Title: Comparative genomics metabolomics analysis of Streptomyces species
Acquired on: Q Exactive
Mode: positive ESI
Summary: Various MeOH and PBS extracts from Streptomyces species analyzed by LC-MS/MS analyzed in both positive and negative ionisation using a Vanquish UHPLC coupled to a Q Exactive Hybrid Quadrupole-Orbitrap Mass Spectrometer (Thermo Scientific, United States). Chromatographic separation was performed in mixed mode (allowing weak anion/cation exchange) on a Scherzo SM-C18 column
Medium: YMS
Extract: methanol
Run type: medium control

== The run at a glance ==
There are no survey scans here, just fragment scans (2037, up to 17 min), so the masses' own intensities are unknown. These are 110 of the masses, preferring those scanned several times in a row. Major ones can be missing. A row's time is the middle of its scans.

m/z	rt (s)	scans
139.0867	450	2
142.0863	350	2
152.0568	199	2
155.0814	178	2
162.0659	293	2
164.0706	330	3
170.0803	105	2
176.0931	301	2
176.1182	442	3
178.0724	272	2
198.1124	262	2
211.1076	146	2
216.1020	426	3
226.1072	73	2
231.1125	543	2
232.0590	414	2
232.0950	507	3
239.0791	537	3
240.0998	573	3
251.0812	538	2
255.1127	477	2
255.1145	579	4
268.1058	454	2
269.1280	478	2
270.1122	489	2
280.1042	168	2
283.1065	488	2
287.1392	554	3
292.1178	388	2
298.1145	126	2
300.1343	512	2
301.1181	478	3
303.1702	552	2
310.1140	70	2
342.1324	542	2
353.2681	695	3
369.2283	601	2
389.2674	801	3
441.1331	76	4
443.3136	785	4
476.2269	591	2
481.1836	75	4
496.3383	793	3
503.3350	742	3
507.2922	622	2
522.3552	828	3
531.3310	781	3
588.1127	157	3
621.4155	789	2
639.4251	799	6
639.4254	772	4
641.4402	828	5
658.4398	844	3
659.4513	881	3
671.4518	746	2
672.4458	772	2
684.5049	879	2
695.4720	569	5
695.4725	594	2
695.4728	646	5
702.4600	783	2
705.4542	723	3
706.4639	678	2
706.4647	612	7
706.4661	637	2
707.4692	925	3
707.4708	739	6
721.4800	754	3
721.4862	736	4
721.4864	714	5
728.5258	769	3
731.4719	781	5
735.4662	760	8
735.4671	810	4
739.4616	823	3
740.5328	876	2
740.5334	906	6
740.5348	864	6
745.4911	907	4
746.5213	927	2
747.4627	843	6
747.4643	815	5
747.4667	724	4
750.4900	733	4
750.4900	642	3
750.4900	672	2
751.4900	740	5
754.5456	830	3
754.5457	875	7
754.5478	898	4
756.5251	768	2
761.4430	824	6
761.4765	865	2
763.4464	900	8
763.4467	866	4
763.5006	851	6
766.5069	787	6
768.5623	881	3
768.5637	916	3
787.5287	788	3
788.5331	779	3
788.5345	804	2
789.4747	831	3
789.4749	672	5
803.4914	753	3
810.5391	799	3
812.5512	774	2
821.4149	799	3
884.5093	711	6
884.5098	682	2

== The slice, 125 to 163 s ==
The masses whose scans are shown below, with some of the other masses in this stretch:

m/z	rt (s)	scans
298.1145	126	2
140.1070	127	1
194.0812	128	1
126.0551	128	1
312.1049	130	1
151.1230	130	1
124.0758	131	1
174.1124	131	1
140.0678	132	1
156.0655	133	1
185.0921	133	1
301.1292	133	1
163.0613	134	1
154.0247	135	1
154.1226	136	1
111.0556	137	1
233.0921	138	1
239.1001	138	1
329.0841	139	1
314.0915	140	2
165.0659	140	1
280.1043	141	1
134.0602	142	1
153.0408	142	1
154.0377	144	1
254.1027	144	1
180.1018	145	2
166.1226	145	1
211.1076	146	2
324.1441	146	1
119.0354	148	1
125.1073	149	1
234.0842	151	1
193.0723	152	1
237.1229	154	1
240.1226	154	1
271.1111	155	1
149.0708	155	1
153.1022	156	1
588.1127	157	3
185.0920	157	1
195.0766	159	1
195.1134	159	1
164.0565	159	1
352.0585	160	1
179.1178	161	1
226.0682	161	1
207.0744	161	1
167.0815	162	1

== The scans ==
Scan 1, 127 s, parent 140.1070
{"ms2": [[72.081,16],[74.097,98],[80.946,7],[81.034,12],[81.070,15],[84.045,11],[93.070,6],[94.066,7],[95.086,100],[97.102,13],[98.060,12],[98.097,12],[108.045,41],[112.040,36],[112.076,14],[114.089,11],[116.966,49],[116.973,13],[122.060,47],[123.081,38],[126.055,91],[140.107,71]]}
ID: The ion is C8H14NO+.
Peak assignments: 72.081 = C4H10N+ loss of C4H4O; 74.097 = C4H12N+ loss of C4H2O; 81.034 = C5H5O+ loss of C3H9N; 81.070 = C6H9+ loss of C2H5NO; 84.045 = C4H6NO+ loss of C4H8; 93.070 = C7H9+ loss of CH5NO; 94.066 = C6H8N+ loss of C2H6O; 95.086 = C7H11+ loss of CH3NO; 97.102 = C7H13+ loss of HNCO; 98.060 = C5H8NO+ loss of C3H6; 98.097 = C6H12N+ loss of C2H2O; 112.076 = C6H10NO+ loss of C2H4; 123.081 = C8H11O+ loss of NH3; 140.107 = C8H14NO+ (precursor)

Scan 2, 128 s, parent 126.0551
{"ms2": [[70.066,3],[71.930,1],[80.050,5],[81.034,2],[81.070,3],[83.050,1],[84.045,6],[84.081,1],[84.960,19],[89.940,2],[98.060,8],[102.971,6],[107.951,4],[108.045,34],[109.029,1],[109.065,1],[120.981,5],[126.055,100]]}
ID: C6H8NO2+; most likely C6H7NO2 as [M+H]+. No structure assigned.
Peak assignments: 70.066 = C4H8N+ loss of C2O2; 80.050 = C5H6N+ loss of CH2O2; 81.034 = C5H5O+ loss of CH3NO; 84.045 = C4H6NO+ loss of C2H2O; 98.060 = C5H8NO+ loss of CO; 108.045 = C6H6NO+ loss of H2O; 126.055 = C6H8NO2+ (precursor)
Chance of each structure for C6H7NO2 [M+H]+: 4-aminobenzene-1,3-diol, Nc1ccc(O)cc1O: 7%; 4-Aminocatechol, Nc1ccc(O)c(O)c1: 7%; 3-aminobenzene-1,2-diol, Nc1cccc(O)c1O: 7%; 2-aminobenzene-1,3-diol, Nc1c(O)cccc1O: 5%; aminohydroquinone, Nc1cc(O)ccc1O: 4%; not listed: 70%

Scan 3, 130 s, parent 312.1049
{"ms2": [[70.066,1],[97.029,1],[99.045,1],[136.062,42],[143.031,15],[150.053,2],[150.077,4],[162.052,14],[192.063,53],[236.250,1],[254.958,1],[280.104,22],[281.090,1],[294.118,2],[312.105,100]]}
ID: Tentative composition C12H19NNaO7+. This ion alone may not settle the call.
Peak assignments: 143.031 = C4H8NaO4+; 150.077 = C5H12NO4+; 162.052 = C7H9NNaO2+; 192.063 = C8H11NNaO3+; 312.105 = C12H19NNaO7+ (precursor)

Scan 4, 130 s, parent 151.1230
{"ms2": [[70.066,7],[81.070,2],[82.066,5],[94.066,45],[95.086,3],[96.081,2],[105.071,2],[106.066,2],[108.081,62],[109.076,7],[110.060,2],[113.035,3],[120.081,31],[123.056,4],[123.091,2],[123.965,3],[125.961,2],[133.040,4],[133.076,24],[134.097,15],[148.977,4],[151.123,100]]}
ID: The ion is C9H15N2+.
Peak assignments: 70.066 = C4H8N+ loss of C5H7N; 82.066 = C5H8N+ loss of C4H7N; 94.066 = C6H8N+ loss of C3H7N; 95.086 = C7H11+ loss of C2H4N2; 108.081 = C7H10N+ loss of C2H5N; 109.076 = C6H9N2+ loss of C3H6; 120.081 = C8H10N+ loss of CH5N; 134.097 = C9H12N+ loss of NH3; 151.123 = C9H15N2+ (precursor)

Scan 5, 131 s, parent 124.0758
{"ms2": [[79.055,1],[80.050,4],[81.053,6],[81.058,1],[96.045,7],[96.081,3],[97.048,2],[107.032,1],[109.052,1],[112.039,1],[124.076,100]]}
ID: C7H10NO+; most likely C7H9NO as [M+H]+. No structure assigned.
Peak assignments: 79.055 = C6H7+ loss of CH3NO; 80.050 = C5H6N+ loss of C2H4O; 96.045 = C5H6NO+ loss of C2H4; 96.081 = C6H10N+ loss of CO; 109.052 = C6H7NO+•; 124.076 = C7H10NO+ (precursor)

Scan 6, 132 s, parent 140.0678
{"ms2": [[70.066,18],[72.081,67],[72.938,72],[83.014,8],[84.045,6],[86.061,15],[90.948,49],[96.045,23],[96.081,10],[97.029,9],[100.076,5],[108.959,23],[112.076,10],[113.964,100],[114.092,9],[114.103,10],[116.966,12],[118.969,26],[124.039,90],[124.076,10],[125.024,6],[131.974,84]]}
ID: Small ions: 100.076 C5H10NO+, 96.045 C5H6NO+, 86.061 C4H8NO+.

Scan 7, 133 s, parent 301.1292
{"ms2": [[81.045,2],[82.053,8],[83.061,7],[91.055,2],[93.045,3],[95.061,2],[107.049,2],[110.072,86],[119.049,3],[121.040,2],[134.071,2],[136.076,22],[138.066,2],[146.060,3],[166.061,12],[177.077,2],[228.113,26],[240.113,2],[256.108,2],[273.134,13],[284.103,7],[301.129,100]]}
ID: C15H17N4O3+; most likely C15H16N4O3 as [M+H]+. No structure assigned. Likely class: Carboxylic acids and derivatives.
Peak assignments: 83.061 = C4H7N2+; 110.072 = C5H8N3+; 136.076 = C8H10NO+; 146.060 = C9H8NO+; 166.061 = C7H8N3O2+; 228.113 = C13H14N3O+ loss of C2H3NO2; 273.134 = C14H17N4O2+ loss of CO; 284.103 = C15H14N3O3+ loss of NH3; 301.129 = C15H17N4O3+ (precursor)
Chance of each structure: O=C1NC(Cc2cnc[nH]2)C(=O)NC1Cc1ccc(O)cc1 as [M+H]+ (in silico): 19%; YH dipeptide, NC(Cc1ccc(O)cc1)C(=O)NC(Cc1cnc[nH]1)C(=O)O as [M+H-H2O]+: 5%; not listed: 76%

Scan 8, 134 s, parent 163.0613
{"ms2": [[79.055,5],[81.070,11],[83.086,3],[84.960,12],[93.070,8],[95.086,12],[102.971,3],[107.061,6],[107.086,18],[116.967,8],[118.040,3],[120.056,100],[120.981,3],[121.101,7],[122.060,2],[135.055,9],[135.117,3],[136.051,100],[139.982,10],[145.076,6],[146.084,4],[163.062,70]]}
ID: C7H7N4O+; most likely C7H6N4O as [M+H]+. No structure assigned.
Peak assignments: 107.061 = C6H7N2+ loss of CN2O; 120.056 = C6H6N3+ loss of HNCO; 136.051 = C6H6N3O+ loss of HCN; 163.062 = C7H7N4O+ (precursor)

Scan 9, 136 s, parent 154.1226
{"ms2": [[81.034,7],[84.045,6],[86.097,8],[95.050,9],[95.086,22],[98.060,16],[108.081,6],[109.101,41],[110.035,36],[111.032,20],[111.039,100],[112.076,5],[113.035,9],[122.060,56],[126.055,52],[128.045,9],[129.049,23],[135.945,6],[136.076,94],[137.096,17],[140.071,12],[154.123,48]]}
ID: The ion is C9H16NO+.

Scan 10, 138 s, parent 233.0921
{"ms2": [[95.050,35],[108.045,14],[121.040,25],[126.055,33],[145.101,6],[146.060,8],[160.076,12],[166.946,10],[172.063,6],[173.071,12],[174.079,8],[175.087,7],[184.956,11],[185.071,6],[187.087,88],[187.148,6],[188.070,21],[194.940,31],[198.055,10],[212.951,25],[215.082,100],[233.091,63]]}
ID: The ion is C12H13N2O3+.
Peak assignments: 95.050 = C6H7O+; 108.045 = C6H6NO+; 121.040 = C6H5N2O+; 126.055 = C6H8NO2+; 145.101 = C11H13+ loss of CN2O3; 146.060 = C9H8NO+ loss of C3H5NO2; 160.076 = C10H10NO+ loss of C2H3NO2; 173.071 = C10H9N2O+ loss of C2H4O2; 175.087 = C10H11N2O+ loss of C2H2O2; 185.071 = C11H9N2O+ loss of CH4O2; 187.087 = C11H11N2O+ loss of CH2O2; 188.070 = C11H10NO2+ loss of CH3NO; 198.055 = C12H8NO2+ loss of H2O + NH3; 215.082 = C12H11N2O2+ loss of H2O; 233.091 = C12H13N2O3+ (precursor)

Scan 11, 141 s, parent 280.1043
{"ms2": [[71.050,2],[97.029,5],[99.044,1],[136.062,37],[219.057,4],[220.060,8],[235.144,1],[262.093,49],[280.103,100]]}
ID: Losses from the precursor: H2O to 262.093. Tentative formulas, best first: C11H14N5O4+ 0.88. If right, neutral C11H13N5O4, [M+H]+. Assuming C11H14N5O4+: fragment formulas: 262.093 C11H12N5O3+, 136.062 C5H6N5+, 97.029 C5H5O2+.

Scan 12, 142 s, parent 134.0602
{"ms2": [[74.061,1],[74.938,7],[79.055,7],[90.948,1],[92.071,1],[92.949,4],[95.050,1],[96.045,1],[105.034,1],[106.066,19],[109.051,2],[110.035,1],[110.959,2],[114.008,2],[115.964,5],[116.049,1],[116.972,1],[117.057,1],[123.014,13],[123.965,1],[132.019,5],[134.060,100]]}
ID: The ion is C8H8NO+. Possibly formed in the source.

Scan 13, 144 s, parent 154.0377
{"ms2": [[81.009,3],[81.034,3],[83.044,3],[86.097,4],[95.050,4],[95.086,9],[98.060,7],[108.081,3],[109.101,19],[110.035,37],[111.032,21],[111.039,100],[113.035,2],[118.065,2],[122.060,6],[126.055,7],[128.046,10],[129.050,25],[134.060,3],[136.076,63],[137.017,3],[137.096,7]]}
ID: Losses from the precursor: HNCO to 111.032. Small ions: 110.035 C4H4N3O+.

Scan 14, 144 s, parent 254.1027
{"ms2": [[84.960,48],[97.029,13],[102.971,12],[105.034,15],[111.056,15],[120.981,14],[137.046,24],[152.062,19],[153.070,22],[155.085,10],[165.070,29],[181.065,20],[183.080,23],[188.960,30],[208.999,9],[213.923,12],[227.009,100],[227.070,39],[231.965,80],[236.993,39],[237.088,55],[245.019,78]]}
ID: Small ions: 137.046 C5H5N4O+, 111.056 C5H7N2O+, 97.029 C5H5O2+.

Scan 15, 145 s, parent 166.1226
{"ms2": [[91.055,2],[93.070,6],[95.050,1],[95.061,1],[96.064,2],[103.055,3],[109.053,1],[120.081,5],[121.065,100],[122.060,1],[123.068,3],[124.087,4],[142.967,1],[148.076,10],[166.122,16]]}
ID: The ion is C10H16NO+.
Peak assignments: 93.070 = C7H9+ loss of C3H7NO; 120.081 = C8H10N+ loss of C2H6O; 121.065 = C8H9O+ loss of C2H7N; 166.122 = C10H16NO+ (precursor)

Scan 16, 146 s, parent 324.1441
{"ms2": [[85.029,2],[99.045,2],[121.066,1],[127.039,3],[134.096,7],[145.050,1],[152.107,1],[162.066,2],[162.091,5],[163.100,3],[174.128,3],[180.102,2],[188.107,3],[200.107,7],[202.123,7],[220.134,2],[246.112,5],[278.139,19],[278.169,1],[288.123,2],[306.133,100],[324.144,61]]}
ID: The ion is C16H22NO6+.
Peak assignments: 134.096 = C9H12N+; 162.091 = C10H12NO+; 200.107 = C13H14NO+; 202.123 = C13H16NO+; 246.112 = C14H16NO3+ loss of C2H6O3; 278.139 = C15H20NO4+ loss of CH2O2; 306.133 = C16H20NO5+ loss of H2O; 324.144 = C16H22NO6+ (precursor)

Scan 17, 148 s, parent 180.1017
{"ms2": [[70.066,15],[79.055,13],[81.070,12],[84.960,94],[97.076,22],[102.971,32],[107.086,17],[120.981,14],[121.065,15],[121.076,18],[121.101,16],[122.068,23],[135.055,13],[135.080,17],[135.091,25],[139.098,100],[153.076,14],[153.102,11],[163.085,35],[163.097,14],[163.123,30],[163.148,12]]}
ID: C10H14NO2+; most likely C10H13NO2 as [M+H]+. No structure assigned. Much of the strong signal is not assigned to this ion.

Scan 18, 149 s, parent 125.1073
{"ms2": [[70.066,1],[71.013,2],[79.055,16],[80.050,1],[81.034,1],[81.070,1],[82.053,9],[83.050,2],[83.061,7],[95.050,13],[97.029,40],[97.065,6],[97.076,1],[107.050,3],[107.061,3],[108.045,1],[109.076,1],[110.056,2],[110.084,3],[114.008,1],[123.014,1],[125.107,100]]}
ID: Tentative composition C7H13N2+.

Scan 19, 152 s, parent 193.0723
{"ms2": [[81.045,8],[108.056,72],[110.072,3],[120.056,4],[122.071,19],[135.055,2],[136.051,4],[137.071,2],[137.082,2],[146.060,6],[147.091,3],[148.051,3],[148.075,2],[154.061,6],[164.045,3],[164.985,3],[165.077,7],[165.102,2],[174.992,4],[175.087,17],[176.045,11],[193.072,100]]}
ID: C8H9N4O2+; most likely C8H8N4O2 as [M+H]+. No structure assigned.
Peak assignments: 81.045 = C4H5N2+; 108.056 = C5H6N3+ loss of C3H3NO2; 110.072 = C5H8N3+ loss of C3HNO2; 120.056 = C6H6N3+ loss of C2H3NO2; 122.071 = C6H8N3+ loss of C2HNO2; 136.051 = C6H6N3O+ loss of C2H3NO; 154.061 = C6H8N3O2+ loss of C2HN; 165.077 = C7H9N4O+ loss of CO; 176.045 = C8H6N3O2+ loss of NH3; 193.072 = C8H9N4O2+ (precursor)

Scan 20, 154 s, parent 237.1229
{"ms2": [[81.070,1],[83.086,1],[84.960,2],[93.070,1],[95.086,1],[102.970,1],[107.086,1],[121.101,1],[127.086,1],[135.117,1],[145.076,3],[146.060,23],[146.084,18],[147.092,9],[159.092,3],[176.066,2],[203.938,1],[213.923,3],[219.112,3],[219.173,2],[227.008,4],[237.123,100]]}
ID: Losses from the precursor: H2O to 219.112, C3H9NO2 to 146.060. Tentative formulas, best first: C12H17N2O3+ 0.82. If right, neutral C12H16N2O3, [M+H]+. Assuming C12H17N2O3+: fragment formulas: 159.092 C10H11N2+, 147.092 C9H11N2+, 146.060 C9H8NO+, 145.076 C9H9N2+, 135.117 C10H15+, 127.086 C6H11N2O+, 121.101 C9H13+, 107.086 C8H11+, 95.086 C7H11+, 93.070 C7H9+, 83.086 C6H11+, 81.070 C6H9+.

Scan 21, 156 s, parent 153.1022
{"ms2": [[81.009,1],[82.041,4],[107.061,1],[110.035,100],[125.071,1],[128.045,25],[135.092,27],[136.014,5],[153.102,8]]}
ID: C8H13N2O+; most likely C8H12N2O as [M+H]+. No structure assigned.

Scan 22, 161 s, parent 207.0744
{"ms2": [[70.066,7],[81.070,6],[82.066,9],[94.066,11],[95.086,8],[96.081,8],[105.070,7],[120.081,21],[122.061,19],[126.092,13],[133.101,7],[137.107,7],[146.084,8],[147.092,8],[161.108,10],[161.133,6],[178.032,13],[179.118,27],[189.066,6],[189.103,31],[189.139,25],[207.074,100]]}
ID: Tentative composition C8H12N2NaO3+. This ion alone may not settle the call.

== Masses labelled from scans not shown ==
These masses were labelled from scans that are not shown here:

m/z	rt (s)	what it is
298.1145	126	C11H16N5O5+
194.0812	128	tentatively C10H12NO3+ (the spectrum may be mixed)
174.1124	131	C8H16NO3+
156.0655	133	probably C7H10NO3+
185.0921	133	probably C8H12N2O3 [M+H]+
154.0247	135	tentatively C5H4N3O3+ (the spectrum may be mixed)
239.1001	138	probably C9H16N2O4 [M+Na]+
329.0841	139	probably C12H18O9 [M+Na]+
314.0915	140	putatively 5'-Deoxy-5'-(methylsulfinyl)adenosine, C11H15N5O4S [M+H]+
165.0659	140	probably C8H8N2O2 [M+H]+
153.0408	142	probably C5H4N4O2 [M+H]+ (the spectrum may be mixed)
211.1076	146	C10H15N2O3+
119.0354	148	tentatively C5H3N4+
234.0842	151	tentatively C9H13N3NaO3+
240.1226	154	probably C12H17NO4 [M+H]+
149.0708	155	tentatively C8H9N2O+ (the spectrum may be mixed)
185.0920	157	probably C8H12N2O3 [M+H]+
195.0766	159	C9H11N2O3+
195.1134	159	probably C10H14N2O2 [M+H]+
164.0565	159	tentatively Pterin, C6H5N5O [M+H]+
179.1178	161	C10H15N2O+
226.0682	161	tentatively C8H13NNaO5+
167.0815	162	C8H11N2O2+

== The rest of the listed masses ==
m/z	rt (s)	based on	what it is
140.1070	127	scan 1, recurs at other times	C8H14NO+ (perhaps background, or a peak's tail)
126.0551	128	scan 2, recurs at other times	probably C6H7NO2 [M+H]+ (perhaps background, or a peak's tail)
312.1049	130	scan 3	tentatively C12H19NNaO7+
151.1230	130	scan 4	C9H15N2+
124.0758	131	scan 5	probably C7H9NO [M+H]+
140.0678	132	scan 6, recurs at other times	unassigned (perhaps background, or a peak's tail)
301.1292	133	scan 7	probably C15H16N4O3 [M+H]+
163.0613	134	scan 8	probably C7H6N4O [M+H]+
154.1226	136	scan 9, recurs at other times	probably C9H16NO+ (perhaps background, or a peak's tail)
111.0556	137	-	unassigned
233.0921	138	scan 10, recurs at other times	C12H13N2O3+ (perhaps background, or a peak's tail)
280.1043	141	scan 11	unassigned
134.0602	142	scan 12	probably C8H8NO+
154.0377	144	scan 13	unassigned
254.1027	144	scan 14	unassigned
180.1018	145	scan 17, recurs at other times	probably C10H13NO2 [M+H]+ (the spectrum may be mixed) (perhaps background, or a peak's tail)
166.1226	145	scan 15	C10H16NO+
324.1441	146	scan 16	C16H22NO6+
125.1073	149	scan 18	tentatively C7H13N2+
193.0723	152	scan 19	probably C8H8N4O2 [M+H]+
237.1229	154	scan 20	unassigned
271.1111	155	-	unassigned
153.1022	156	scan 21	probably C8H12N2O [M+H]+
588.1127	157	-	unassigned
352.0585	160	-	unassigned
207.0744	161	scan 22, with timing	probably [M+Na]+ of the molecule that gives 185.0920 (C8H12N2O3)

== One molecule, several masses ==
- At 157 s, 2 masses probably come from one molecule, C8H12N2O3: 185.0920 [M+H]+ and 207.0744 [M+Na]+.